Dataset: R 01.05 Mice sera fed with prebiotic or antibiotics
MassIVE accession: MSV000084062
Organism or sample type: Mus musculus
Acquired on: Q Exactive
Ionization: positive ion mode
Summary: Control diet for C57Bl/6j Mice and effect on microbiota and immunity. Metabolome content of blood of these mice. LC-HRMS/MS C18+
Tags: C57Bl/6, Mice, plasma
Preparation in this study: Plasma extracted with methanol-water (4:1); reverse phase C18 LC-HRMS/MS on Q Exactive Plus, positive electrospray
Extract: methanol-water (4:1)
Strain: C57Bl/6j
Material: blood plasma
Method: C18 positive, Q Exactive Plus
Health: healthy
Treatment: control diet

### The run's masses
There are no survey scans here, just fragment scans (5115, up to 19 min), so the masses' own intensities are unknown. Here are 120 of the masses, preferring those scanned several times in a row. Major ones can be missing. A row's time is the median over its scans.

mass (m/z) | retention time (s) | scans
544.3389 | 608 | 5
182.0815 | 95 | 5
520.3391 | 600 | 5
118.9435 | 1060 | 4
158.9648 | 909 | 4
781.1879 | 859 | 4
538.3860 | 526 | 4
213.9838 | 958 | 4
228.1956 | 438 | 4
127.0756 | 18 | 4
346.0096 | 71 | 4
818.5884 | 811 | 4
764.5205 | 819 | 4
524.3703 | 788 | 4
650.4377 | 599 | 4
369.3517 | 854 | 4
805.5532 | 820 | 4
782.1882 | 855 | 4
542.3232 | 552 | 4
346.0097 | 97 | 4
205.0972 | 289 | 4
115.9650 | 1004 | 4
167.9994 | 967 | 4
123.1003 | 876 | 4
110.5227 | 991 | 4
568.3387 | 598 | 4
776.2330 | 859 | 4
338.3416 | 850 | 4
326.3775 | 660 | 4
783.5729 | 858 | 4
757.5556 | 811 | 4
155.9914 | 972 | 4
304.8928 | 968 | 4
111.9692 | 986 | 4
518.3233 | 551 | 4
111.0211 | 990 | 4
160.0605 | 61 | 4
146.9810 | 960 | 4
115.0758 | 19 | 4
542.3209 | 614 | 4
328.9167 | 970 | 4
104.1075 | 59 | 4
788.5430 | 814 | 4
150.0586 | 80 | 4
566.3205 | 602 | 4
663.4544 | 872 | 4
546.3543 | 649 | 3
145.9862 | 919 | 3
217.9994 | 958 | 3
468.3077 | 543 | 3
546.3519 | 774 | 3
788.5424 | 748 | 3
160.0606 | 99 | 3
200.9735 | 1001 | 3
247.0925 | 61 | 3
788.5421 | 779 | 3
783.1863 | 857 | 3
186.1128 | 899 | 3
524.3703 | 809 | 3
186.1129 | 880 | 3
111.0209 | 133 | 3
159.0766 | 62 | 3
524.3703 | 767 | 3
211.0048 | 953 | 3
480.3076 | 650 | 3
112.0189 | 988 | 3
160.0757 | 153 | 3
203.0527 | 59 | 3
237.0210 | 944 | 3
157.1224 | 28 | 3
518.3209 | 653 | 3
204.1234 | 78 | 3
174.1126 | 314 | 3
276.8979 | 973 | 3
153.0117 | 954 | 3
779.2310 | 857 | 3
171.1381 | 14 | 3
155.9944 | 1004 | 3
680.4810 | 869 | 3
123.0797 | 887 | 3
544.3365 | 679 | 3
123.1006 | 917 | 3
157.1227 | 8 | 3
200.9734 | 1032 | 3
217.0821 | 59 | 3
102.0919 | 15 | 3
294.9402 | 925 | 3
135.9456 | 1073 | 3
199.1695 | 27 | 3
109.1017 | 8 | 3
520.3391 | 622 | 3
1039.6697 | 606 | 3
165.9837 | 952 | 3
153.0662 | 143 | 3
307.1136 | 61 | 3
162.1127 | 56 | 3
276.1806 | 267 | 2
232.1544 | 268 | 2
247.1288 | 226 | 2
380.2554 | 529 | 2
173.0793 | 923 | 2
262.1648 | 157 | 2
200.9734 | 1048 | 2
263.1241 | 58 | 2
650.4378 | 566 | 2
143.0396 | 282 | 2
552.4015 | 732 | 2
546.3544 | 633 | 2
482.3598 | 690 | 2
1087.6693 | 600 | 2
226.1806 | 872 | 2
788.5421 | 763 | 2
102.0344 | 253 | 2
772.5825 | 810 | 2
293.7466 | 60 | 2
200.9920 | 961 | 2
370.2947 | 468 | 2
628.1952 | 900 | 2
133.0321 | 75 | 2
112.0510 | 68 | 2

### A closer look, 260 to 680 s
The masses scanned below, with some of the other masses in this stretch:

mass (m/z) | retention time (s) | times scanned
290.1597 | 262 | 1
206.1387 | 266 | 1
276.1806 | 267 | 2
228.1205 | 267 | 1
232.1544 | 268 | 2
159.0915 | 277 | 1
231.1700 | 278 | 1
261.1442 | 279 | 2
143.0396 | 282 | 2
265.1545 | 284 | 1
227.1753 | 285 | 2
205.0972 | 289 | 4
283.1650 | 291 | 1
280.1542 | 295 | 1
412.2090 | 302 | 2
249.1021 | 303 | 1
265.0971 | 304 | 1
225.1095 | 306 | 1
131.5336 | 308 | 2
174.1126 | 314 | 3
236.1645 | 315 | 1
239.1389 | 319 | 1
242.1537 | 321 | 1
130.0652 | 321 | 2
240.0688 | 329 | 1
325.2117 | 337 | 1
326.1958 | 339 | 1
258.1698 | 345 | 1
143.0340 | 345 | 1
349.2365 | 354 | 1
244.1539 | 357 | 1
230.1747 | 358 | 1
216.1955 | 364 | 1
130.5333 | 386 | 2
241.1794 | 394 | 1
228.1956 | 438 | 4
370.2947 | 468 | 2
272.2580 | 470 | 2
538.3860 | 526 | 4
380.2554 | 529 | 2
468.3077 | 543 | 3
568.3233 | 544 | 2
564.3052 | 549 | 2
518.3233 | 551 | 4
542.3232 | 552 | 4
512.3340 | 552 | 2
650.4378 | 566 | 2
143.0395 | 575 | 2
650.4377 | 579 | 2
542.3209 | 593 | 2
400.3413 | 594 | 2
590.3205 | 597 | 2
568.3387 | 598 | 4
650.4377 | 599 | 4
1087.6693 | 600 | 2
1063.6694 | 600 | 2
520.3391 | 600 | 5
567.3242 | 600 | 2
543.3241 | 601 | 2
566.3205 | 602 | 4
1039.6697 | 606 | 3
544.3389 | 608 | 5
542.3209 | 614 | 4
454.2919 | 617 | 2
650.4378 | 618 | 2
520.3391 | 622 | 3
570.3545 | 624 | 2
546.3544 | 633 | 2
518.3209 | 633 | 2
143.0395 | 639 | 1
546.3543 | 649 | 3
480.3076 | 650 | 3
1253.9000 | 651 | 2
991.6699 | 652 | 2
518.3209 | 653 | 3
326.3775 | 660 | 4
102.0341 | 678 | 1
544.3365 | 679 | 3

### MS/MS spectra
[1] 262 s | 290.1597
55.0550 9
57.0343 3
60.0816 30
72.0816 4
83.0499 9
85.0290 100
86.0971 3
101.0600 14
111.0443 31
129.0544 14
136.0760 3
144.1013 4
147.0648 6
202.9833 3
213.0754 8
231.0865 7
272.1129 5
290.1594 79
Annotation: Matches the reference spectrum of CAR 6:1;O2: C13H23NO6, ion [M+H]+. (acylcarnitine).
Assigned peaks:
- 55.0550: C4H7+
- 57.0343: C3H5O+
- 60.0816: C3H10N+
- 83.0499: C5H7O+
- 85.0290: C4H5O2+
- 101.0600: C5H9O2+ (C8H15NO4 lost)
- 111.0443: C6H7O2+ (C7H17NO4 lost)
- 129.0544: C6H9O3+ (C7H15NO3 lost)
- 213.0754: C10H13O5+
- 231.0865: C10H15O6+ (C3H9N lost)
- 290.1594: precursor

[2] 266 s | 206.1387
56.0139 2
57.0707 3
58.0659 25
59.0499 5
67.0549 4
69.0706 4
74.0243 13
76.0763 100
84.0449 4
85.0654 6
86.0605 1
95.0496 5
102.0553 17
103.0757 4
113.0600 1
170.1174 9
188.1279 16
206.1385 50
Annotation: Level 2: Dexpanthenol | C9H19NO4 | [M+H]+ | C(CO)CNC(=O)C(O)C(C)(C)CO. Class: Fatty Acyls.
Assigned peaks:
- 56.0139: C2H2NO+
- 57.0707: C4H9+ (C5H11NO4 lost)
- 58.0659: C3H8N+ (C6H12O4 lost)
- 59.0499: C3H7O+ (C6H13NO3 lost)
- 67.0549: C5H7+
- 69.0706: C5H9+ (C4H11NO4 lost)
- 74.0243: C2H4NO2+ (C7H16O2 lost)
- 76.0763: C3H10NO+ (C6H10O3 lost)
- 84.0449: C4H6NO+
- 85.0654: C5H9O+ (C4H11NO3 lost)
- 95.0496: C6H7O+
- 102.0553: C4H8NO2+ (C5H12O2 lost)
- 103.0757: C5H11O2+ (C4H9NO2 lost)
- 170.1174: C9H16NO2+ (2 H2O lost)
- 188.1279: C9H18NO3+ (H2O lost)
- 206.1385: precursor

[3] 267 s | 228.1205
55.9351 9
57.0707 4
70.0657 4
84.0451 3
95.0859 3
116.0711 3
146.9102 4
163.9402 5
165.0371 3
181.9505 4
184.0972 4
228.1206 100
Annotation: Comes out with scan 2, and together they fit one molecule, C9H19NO4, as [M+H]+ there and [M+Na]+ here. So this ion is probably C9H19NNaO4+.

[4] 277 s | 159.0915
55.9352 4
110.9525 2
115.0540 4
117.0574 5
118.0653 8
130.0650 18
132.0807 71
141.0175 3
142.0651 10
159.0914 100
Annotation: Likely formula C10H10N2 ([M+H]+, ion C10H11N2+). (p = 0.81).
Assigned peaks:
- 115.0540: C9H7+ (CH4N2 lost)
- 118.0653: C8H8N+ (C2H3N lost)
- 130.0650: C9H8N+ (CH3N lost)
- 132.0807: C9H10N+ (HCN lost)
- 142.0651: C10H8N+ (NH3 lost)
- 159.0914: precursor
Chance of each structure for C10H10N2 [M+H]+:
- 1,2,3,4-tetrahydropyrrolo[2,3-b]indole, c1ccc2c3c([nH]c2c1)NCC3, p=15%
- something else, p=85%

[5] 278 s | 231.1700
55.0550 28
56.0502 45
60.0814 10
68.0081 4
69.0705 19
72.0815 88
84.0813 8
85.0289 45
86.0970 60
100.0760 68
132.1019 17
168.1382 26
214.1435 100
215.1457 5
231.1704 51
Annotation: Best ion formula, uncertain: C11H23N2O3+. (p = 0.65). Likely class: Carboxylic acids and derivatives.
Assigned peaks:
- 55.0550: C4H7+ (C7H16N2O3 lost)
- 56.0502: C3H6N+ (C8H17NO3 lost)
- 60.0814: C3H10N+ (C8H13NO3 lost)
- 69.0705: C5H9+ (C6H14N2O3 lost)
- 72.0815: C4H10N+ (C7H13NO3 lost)
- 84.0813: C5H10N+ (C6H13NO3 lost)
- 85.0289: C4H5O2+ (C7H18N2O lost)
- 86.0970: C5H12N+ (C6H11NO3 lost)
- 100.0760: C5H10NO+ (C6H13NO2 lost)
- 132.1019: C6H14NO2+ (C5H9NO lost)
- 168.1382: C10H18NO+ (CH5NO2 lost)
- 214.1435: C11H20NO3+ (NH3 lost)
- 231.1704: precursor

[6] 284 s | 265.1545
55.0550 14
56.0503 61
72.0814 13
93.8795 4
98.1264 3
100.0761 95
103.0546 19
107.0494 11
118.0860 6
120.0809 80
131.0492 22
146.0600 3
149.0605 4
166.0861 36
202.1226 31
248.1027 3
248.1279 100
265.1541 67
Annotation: Ion formula C14H21N2O3+; adduct and structure open. (p = 1.00). Likely class: Carboxylic acids and derivatives.
Assigned peaks:
- 55.0550: C4H7+
- 56.0503: C3H6N+
- 72.0814: C4H10N+ (C10H11NO3 lost)
- 100.0761: C5H10NO+ (C9H11NO2 lost)
- 103.0546: C8H7+ (C6H14N2O3 lost)
- 107.0494: C7H7O+ (C7H14N2O2 lost)
- 118.0860: C5H12NO2+ (C9H9NO lost)
- 120.0809: C8H10N+ (C6H11NO3 lost)
- 131.0492: C9H7O+ (C5H14N2O2 lost)
- 149.0605: C9H9O2+ (C5H12N2O lost)
- 166.0861: C9H12NO2+ (C5H9NO lost)
- 202.1226: C13H16NO+ (CH5NO2 lost)
- 248.1279: C14H18NO3+ (NH3 lost)
- 265.1541: precursor

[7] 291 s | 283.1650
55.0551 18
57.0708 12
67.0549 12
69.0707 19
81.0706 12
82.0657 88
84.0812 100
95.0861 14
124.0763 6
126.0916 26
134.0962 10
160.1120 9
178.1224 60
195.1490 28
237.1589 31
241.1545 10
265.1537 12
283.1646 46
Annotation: Ion formula C14H23N2O4+; adduct and structure open. (p = 0.98). Likely class: Carboxylic acids and derivatives.
Assigned peaks:
- 55.0551: C4H7+
- 57.0708: C4H9+
- 67.0549: C5H7+
- 69.0707: C5H9+
- 81.0706: C6H9+
- 82.0657: C5H8N+
- 84.0812: C5H10N+ (C9H13NO4 lost)
- 95.0861: C7H11+ (C7H12N2O4 lost)
- 124.0763: C7H10NO+ (C7H13NO3 lost)
- 126.0916: C7H12NO+ (C7H11NO3 lost)
- 134.0962: C9H12N+ (C5H11NO4 lost)
- 160.1120: C11H14N+ (C3H9NO4 lost)
- 178.1224: C11H16NO+ (C3H7NO3 lost)
- 195.1490: C11H19N2O+ (C3H4O3 lost)
- 241.1545: C12H21N2O3+ (C2H2O lost)
- 283.1646: precursor
Chance of each structure for C14H22N2O4 [M+H]+:
- C#CCCCC(=O)NCCCCC(NC(C)=O)C(=O)O (in silico), p=7%
- CC(=O)NC(CCCCN1CCC=C(C=O)C1)C(=O)O, p=4%
- something else, p=89%

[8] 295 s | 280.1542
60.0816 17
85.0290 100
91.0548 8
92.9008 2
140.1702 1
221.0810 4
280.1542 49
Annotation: Ion formula C15H22NO4+; adduct and structure open. (p = 1.00). Likely class: Fatty Acyls.
Assigned peaks:
- 60.0816: C3H10N+
- 85.0290: C4H5O2+ (C11H17NO2 lost)
- 91.0548: C7H7+ (C8H15NO4 lost)
- 280.1542: precursor

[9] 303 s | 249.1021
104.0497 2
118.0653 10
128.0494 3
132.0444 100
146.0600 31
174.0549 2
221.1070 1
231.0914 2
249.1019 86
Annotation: Likely formula C16H12N2O ([M+H]+, ion C16H13N2O+). (p = 0.94). Likely class: Indoles and derivatives.
Assigned peaks:
- 118.0653: C8H8N+ (C8H5NO lost)
- 132.0444: C8H6NO+ (C8H7N lost)
- 146.0600: C9H8NO+ (C7H5N lost)
- 249.1019: precursor
Chance of each structure for C16H12N2O [M+H]+:
- 2-(1H-indol-3-yl)-1,2-dihydroindol-3-one, O=C1c2ccccc2NC1c1c[nH]c2ccccc12, p=33%
- 3-(1H-indol-3-yl)-1,3-dihydroindol-2-one, OC1=Nc2ccccc2C1c1c[nH]c2ccccc12 (in silico), p=4%
- 2-(1H-indol-3-ylmethylideneamino)benzaldehyde, O=Cc1ccccc1N=Cc1c[nH]c2ccccc12, p=4%
- something else, p=59%

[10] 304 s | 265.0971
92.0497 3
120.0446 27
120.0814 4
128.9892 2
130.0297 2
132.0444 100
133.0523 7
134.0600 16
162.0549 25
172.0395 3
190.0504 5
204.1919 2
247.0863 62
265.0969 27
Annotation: Likely formula C16H12N2O2 ([M+H]+, ion C16H13N2O2+). (p = 0.97).
Assigned peaks:
- 120.0446: C7H6NO+ (C9H7NO lost)
- 132.0444: C8H6NO+ (C8H7NO lost)
- 134.0600: C8H8NO+ (C8H5NO lost)
- 162.0549: C9H8NO2+ (C7H5N lost)
- 247.0863: C16H11N2O+ (H2O lost)
- 265.0969: precursor
Chance of each structure for C16H12N2O2 [M+H]+:
- 2-(3-oxo-1,2-dihydroindol-2-yl)-1,2-dihydroindol-3-one, O=C1c2ccccc2NC1C1Nc2ccccc2C1=O, p=11%
- 1-(3-oxo-1,2-dihydroindol-2-yl)-2H-indol-3-one, O=C1CN(C2Nc3ccccc3C2=O)c2ccccc21, p=3%
- something else, p=86%

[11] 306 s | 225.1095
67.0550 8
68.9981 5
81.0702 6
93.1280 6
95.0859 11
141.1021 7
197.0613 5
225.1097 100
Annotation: Likely formula C10H18O4 ([M+Na]+, ion C10H18NaO4+). (p = 0.82).
Assigned peaks:
- 67.0550: C5H7+ (C5H11NaO4 lost)
- 68.9981: C3HO2+
- 81.0702: C6H9+ (C4H9NaO4 lost)
- 95.0859: C7H11+ (C3H7NaO4 lost)
- 225.1097: precursor
Chance of each structure for C10H18O4 [M+Na]+:
- Sebacic acid, O=C(O)CCCCCCCCC(=O)O, p=48%
- COC(=O)CCCCCCCC(=O)O, p=4%
- something else, p=48%

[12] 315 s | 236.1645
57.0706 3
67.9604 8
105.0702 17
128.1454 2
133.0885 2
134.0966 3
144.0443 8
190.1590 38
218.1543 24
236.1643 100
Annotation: Likely formula C14H21NO2 ([M+H]+, ion C14H22NO2+). (p = 0.98).
Assigned peaks:
- 57.0706: C4H9+ (C10H13NO2 lost)
- 105.0702: C8H9+ (C6H13NO2 lost)
- 134.0966: C9H12N+ (C5H10O2 lost)
- 190.1590: C13H20N+ (CH2O2 lost)
- 218.1543: C14H20NO+ (H2O lost)
- 236.1643: precursor

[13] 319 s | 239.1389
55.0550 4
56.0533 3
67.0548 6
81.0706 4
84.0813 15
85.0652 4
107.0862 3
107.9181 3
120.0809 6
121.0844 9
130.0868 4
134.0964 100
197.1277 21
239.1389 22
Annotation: Likely formula C12H18N2O3 ([M+H]+, ion C12H19N2O3+). (p = 0.97). Likely class: Carboxylic acids and derivatives.
Assigned peaks:
- 67.0548: C5H7+ (C7H12N2O3 lost)
- 81.0706: C6H9+ (C6H10N2O3 lost)
- 84.0813: C5H10N+ (C7H9NO3 lost)
- 85.0652: C5H9O+ (C7H10N2O2 lost)
- 120.0809: C8H10N+ (C4H9NO3 lost)
- 134.0964: C9H12N+ (C3H7NO3 lost)
- 239.1389: precursor
Chance of each structure for C12H18N2O3 [M+H]+:
- CC(=O)NC(CCCCn1cccc1)C(=O)O (in silico), p=20%
- something else, p=80%

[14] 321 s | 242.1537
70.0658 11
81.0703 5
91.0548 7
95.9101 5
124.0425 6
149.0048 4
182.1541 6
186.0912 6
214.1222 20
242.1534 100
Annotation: Best ion formula, uncertain: C16H20NO+. (p = 0.84).
Assigned peaks:
- 70.0658: C4H8N+ (C12H12O lost)
- 81.0703: C6H9+ (C10H11NO lost)
- 91.0548: C7H7+ (C9H13NO lost)
- 186.0912: C12H12NO+ (C4H8 lost)
- 214.1222: C14H16NO+ (C2H4 lost)
- 242.1534: precursor

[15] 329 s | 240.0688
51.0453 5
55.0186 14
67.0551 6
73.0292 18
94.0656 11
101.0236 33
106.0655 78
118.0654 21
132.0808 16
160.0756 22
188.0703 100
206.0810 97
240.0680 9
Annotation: Likely formula C11H13NO3S ([M+H]+, ion C11H14NO3S+). (p = 0.99). Likely class: Benzene and substituted derivatives.
Assigned peaks:
- 55.0186: C3H3O+ (C8H11NO2S lost)
- 67.0551: C5H7+ (C6H7NO3S lost)
- 73.0292: C3H5O2+ (C8H9NOS lost)
- 94.0656: C6H8N+ (C5H6O3S lost)
- 101.0236: C4H5O3+ (C7H9NS lost)
- 106.0655: C7H8N+ (C4H6O3S lost)
- 118.0654: C8H8N+ (C3H6O3S lost)
- 132.0808: C9H10N+ (C2H4O3S lost)
- 160.0756: C10H10NO+ (CH4O2S lost)
- 188.0703: C11H10NO2+
- 206.0810: C11H12NO3+ (H2S lost)
- 240.0680: precursor
Chance of each structure for C11H13NO3S [M+H]+:
- O=C(O)CCC(=O)Nc1ccccc1CS (in silico), p=20%
- something else, p=80%

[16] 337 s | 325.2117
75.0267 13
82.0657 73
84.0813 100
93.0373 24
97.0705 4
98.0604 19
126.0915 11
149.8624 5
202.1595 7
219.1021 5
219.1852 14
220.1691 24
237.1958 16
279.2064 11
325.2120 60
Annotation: Ion formula C17H29N2O4+; adduct and structure open. (p = 0.99). Likely class: Carboxylic acids and derivatives.
Assigned peaks:
- 82.0657: C5H8N+
- 84.0813: C5H10N+
- 98.0604: C5H8NO+
- 126.0915: C7H12NO+ (C10H17NO3 lost)
- 202.1595: C14H20N+ (C3H9NO4 lost)
- 219.1852: C14H23N2+ (C3H6O4 lost)
- 220.1691: C14H22NO+ (C3H7NO3 lost)
- 237.1958: C14H25N2O+ (C3H4O3 lost)
- 279.2064: C16H27N2O2+ (CH2O2 lost)
- 325.2120: precursor

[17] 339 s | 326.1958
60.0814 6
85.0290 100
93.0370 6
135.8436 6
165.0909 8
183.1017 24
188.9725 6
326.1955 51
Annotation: [M+H]+ of CAR 10:3;O, C17H27NO5 (rule-based lipid annotation). The places of the oxygens and of any double bond are not determined.
Assigned peaks:
- 60.0814: C3H10N+
- 85.0290: C4H5O2+
- 165.0909: C10H13O2+ (C7H15NO3 lost)
- 183.1017: C10H15O3+ (C7H13NO2 lost)
- 326.1955: precursor

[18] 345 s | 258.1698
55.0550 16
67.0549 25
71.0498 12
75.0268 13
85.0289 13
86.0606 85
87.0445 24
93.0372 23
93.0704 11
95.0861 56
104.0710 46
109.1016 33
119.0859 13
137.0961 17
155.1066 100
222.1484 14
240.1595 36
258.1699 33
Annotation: Likely formula C13H23NO4 ([M+H]+, ion C13H24NO4+). (p = 0.86).
Assigned peaks:
- 55.0550: C4H7+
- 67.0549: C5H7+ (C8H17NO4 lost)
- 71.0498: C4H7O+ (C9H17NO3 lost)
- 85.0289: C4H5O2+ (C9H19NO2 lost)
- 86.0606: C4H8NO+ (C9H16O3 lost)
- 87.0445: C4H7O2+ (C9H17NO2 lost)
- 93.0704: C7H9+ (C6H15NO4 lost)
- 95.0861: C7H11+ (C6H13NO4 lost)
- 104.0710: C4H10NO2+ (C9H14O2 lost)
- 109.1016: C8H13+ (C5H11NO4 lost)
- 119.0859: C9H11+
- 137.0961: C9H13O+ (C4H11NO3 lost)
- 155.1066: C9H15O2+ (C4H9NO2 lost)
- 222.1484: C13H20NO2+ (2 H2O lost)
- 240.1595: C13H22NO3+ (H2O lost)
- 258.1699: precursor

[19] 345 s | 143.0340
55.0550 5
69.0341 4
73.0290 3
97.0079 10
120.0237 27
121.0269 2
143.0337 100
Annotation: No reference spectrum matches. No confident formula. Mass differences fit C2H2O3 to 69.0341. Small ions: 73.0290 C3H5O2+, 69.0341 C4H5O+, 55.0550 C4H7+.

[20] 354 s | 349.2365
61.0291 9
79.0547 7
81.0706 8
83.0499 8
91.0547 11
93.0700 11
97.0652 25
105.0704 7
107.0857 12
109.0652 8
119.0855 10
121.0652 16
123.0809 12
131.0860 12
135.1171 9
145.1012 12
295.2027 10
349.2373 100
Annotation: Likely formula C21H32O4 ([M+H]+, ion C21H33O4+). (p = 0.95). Likely class: Steroids and steroid derivatives.
Assigned peaks:
- 61.0291: C2H5O2+
- 79.0547: C6H7+
- 81.0706: C6H9+
- 83.0499: C5H7O+
- 91.0547: C7H7+
- 93.0700: C7H9+
- 97.0652: C6H9O+
- 105.0704: C8H9+
- 107.0857: C8H11+
- 109.0652: C7H9O+
- 119.0855: C9H11+
- 121.0652: C8H9O+
- 123.0809: C8H11O+
- 131.0860: C10H11+
- 135.1171: C10H15+
- 145.1012: C11H13+
- 349.2373: precursor
Chance of each structure for C21H32O4 [M+H]+:
- 20beta-dihydrocorticosterone, CC12CCC(=O)C=C1CCC1C2C(O)CC2(C)C(C(O)CO)CCC12, p=28%
- 17,20,21-Trihydroxypregn-4-en-3-one, CC12CCC(=O)C=C1CCC1C2CCC2(C)C1CCC2(O)C(O)CO, p=15%
- CC12CCC3C(CCC4=CC(=O)CC(O)C43C)C1CCC2C(O)CO, p=6%
- something else, p=51%

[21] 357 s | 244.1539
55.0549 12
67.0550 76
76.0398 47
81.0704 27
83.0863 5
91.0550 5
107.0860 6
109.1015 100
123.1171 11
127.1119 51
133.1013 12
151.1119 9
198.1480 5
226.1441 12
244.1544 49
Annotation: Ion formula C12H22NO4+; adduct and structure open. (p = 1.00). Likely class: Carboxylic acids and derivatives.
Assigned peaks:
- 55.0549: C4H7+ (C8H15NO4 lost)
- 67.0550: C5H7+ (C7H15NO4 lost)
- 76.0398: C2H6NO2+ (C10H16O2 lost)
- 81.0704: C6H9+ (C6H13NO4 lost)
- 83.0863: C6H11+ (C6H11NO4 lost)
- 91.0550: C7H7+
- 107.0860: C8H11+ (C4H11NO4 lost)
- 109.1015: C8H13+ (C4H9NO4 lost)
- 123.1171: C9H15+ (C3H7NO4 lost)
- 127.1119: C8H15O+ (C4H7NO3 lost)
- 133.1013: C10H13+
- 151.1119: C10H15O+ (C2H7NO3 lost)
- 226.1441: C12H20NO3+ (H2O lost)
- 244.1544: precursor

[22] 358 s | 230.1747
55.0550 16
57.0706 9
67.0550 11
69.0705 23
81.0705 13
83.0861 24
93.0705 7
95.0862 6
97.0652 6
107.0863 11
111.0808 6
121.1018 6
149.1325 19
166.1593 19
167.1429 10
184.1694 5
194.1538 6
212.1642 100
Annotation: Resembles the [M+H]+ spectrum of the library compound (CCCC(C)CC(CN)CC(=O)O, m/z 188.1645); the precursor differs by +C2H2O. So [M+H]+ of C12H23NO3. Treat the relationship as a lead only.
Assigned peaks:
- 55.0550: C4H7+ (C8H17NO3 lost)
- 57.0706: C4H9+ (C8H15NO3 lost)
- 67.0550: C5H7+ (C7H17NO3 lost)
- 69.0705: C5H9+ (C7H15NO3 lost)
- 81.0705: C6H9+ (C6H15NO3 lost)
- 83.0861: C6H11+ (C6H13NO3 lost)
- 93.0705: C7H9+
- 95.0862: C7H11+ (C5H13NO3 lost)
- 97.0652: C6H9O+ (C6H15NO2 lost)
- 107.0863: C8H11+
- 111.0808: C7H11O+ (C5H13NO2 lost)
- 167.1429: C11H19O+ (CH5NO2 lost)
- 194.1538: C12H20NO+ (2 H2O lost)
- 212.1642: C12H22NO2+ (H2O lost)

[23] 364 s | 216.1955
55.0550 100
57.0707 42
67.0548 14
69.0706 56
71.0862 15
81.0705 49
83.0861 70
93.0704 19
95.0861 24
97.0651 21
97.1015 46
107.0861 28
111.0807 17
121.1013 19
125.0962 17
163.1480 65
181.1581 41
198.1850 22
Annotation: Ion formula C12H26NO2+; adduct and structure open. (p = 1.00). Likely class: Fatty Acyls.
Assigned peaks:
- 55.0550: C4H7+ (C8H19NO2 lost)
- 57.0707: C4H9+ (C8H17NO2 lost)
- 67.0548: C5H7+
- 69.0706: C5H9+ (C7H17NO2 lost)
- 71.0862: C5H11+ (C7H15NO2 lost)
- 81.0705: C6H9+
- 83.0861: C6H11+ (C6H15NO2 lost)
- 93.0704: C7H9+
- 95.0861: C7H11+
- 97.0651: C6H9O+
- 97.1015: C7H13+ (C5H13NO2 lost)
- 107.0861: C8H11+
- 111.0807: C7H11O+
- 121.1013: C9H13+
- 163.1480: C12H19+ (2 H2O + NH3 lost)
- 198.1850: C12H24NO+ (H2O lost)

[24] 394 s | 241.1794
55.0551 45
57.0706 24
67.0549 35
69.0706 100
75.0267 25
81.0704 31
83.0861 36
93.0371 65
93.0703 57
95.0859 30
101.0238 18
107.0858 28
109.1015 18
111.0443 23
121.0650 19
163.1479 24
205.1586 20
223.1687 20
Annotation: Ion formula C14H25O3+; adduct and structure open. (p = 0.99).
Assigned peaks:
- 55.0551: C4H7+ (C10H18O3 lost)
- 57.0706: C4H9+ (C10H16O3 lost)
- 67.0549: C5H7+ (C9H18O3 lost)
- 69.0706: C5H9+ (C9H16O3 lost)
- 81.0704: C6H9+ (C8H16O3 lost)
- 83.0861: C6H11+ (C8H14O3 lost)
- 93.0703: C7H9+ (C7H16O3 lost)
- 95.0859: C7H11+ (C7H14O3 lost)
- 101.0238: C4H5O3+ (C10H20 lost)
- 107.0858: C8H11+ (C6H14O3 lost)
- 109.1015: C8H13+ (C6H12O3 lost)
- 111.0443: C6H7O2+ (C8H18O lost)
- 121.0650: C8H9O+
- 163.1479: C12H19+ (C2H6O3 lost)
- 205.1586: C14H21O+ (2 H2O lost)
- 223.1687: C14H23O2+ (H2O lost)

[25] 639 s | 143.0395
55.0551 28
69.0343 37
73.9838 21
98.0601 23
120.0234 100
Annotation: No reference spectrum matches. No confident formula. Small ions: 69.0343 C4H5O+, 55.0551 C4H7+.

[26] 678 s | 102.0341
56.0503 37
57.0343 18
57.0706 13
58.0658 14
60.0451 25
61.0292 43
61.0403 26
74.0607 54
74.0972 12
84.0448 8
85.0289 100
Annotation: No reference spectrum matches. No confident formula.

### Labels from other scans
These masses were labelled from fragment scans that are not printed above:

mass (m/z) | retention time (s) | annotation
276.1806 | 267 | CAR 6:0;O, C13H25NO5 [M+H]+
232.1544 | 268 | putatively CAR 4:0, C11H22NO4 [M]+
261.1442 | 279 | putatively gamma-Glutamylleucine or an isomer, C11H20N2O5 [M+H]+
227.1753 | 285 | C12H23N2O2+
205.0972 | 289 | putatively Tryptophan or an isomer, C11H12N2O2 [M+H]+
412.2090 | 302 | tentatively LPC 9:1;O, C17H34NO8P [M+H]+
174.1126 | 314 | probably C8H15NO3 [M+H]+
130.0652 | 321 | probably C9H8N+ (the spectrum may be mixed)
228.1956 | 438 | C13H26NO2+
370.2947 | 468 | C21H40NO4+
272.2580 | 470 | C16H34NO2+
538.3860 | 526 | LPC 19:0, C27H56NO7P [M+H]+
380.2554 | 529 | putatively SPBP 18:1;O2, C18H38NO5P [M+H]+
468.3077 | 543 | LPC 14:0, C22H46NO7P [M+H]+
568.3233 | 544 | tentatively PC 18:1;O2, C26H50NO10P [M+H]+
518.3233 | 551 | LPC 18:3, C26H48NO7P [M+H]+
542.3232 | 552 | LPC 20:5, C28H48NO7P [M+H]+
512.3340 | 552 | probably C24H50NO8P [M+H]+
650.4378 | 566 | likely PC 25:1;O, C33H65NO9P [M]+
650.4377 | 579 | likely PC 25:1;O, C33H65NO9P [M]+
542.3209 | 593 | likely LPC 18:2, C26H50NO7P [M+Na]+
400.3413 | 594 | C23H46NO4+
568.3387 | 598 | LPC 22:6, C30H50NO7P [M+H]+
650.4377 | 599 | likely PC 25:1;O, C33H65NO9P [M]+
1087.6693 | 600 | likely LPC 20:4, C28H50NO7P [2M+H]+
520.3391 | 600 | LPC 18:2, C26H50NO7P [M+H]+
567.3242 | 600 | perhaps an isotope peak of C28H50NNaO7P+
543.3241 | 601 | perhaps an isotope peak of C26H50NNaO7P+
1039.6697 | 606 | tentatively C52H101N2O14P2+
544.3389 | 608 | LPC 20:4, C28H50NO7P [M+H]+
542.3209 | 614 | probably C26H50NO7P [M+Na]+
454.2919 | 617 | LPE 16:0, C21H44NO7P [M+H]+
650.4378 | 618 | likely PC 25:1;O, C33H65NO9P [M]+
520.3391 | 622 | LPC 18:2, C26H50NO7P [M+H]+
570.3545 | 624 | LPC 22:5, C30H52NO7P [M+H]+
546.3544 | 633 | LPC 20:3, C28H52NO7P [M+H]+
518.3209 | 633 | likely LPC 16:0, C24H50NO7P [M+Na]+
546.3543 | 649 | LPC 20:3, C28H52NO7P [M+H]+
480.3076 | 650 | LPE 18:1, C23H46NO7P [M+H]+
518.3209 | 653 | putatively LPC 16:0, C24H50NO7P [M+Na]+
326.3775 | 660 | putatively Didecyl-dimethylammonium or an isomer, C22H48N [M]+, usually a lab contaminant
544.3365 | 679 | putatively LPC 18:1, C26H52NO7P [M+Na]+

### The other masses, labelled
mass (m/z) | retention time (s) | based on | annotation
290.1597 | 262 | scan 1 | putatively CAR 6:1;O2, C13H23NO6 [M+H]+
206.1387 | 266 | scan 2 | putatively Dexpanthenol, C9H19NO4 [M+H]+
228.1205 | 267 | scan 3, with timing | probably [M+Na]+ of the molecule that gives 206.1387 (putatively Dexpanthenol)
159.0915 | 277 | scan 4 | probably C10H10N2 [M+H]+
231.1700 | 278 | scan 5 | tentatively C11H23N2O3+
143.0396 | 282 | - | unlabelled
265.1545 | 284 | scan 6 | C14H21N2O3+
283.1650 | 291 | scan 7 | C14H23N2O4+
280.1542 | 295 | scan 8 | C15H22NO4+
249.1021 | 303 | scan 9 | probably C16H12N2O [M+H]+
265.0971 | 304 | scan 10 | probably C16H12N2O2 [M+H]+
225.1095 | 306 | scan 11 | probably C10H18O4 [M+Na]+
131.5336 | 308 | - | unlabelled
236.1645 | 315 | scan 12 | probably C14H21NO2 [M+H]+
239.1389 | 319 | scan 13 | probably C12H18N2O3 [M+H]+
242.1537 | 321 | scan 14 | tentatively C16H20NO+
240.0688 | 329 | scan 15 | probably C11H13NO3S [M+H]+
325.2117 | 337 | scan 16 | C17H29N2O4+
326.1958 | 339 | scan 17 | CAR 10:3;O, C17H27NO5 [M+H]+
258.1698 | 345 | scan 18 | probably C13H23NO4 [M+H]+
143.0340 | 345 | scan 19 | unlabelled
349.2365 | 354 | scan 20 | probably C21H32O4 [M+H]+
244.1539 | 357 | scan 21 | C12H22NO4+
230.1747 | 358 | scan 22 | probably C12H23NO3 [M+H]+
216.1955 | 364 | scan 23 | C12H26NO2+
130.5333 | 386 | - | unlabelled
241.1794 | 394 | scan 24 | C14H25O3+
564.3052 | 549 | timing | probably [M+Na]+ of the molecule that gives 542.3232 (LPC 20:5)
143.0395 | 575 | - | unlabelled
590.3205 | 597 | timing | probably [M+Na]+ of the molecule that gives 568.3387 (LPC 22:6)
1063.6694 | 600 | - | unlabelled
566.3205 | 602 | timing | probably [M+Na]+ of the molecule that gives 1087.6693 (likely LPC 20:4)
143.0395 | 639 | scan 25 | unlabelled
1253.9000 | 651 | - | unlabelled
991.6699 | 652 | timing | probably [2M+H]+ of the molecule that gives 518.3209 (putatively LPC 16:0)
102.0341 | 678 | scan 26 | unlabelled

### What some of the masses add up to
- At 266 s, 2 masses probably come from one molecule, putatively Dexpanthenol (C9H19NO4): 206.1387 [M+H]+ and 228.1205 [M+Na]+.
- At 552 s, 2 masses probably come from one molecule, LPC 20:5 (C28H48NO7P): 542.3232 [M+H]+ and 564.3052 [M+Na]+.
- At 598 s, 2 masses probably come from one molecule, LPC 22:6 (C30H50NO7P): 568.3387 [M+H]+ and 590.3205 [M+Na]+.
- At 600 s, 2 masses probably come from one molecule, likely LPC 20:4 (C28H50NO7P): 1087.6693 [2M+H]+ and 566.3205 [M+Na]+.
- At 653 s, 2 masses probably come from one molecule, putatively LPC 16:0 (C24H50NO7P): 518.3209 [M+Na]+ and 991.6699 [2M+H]+.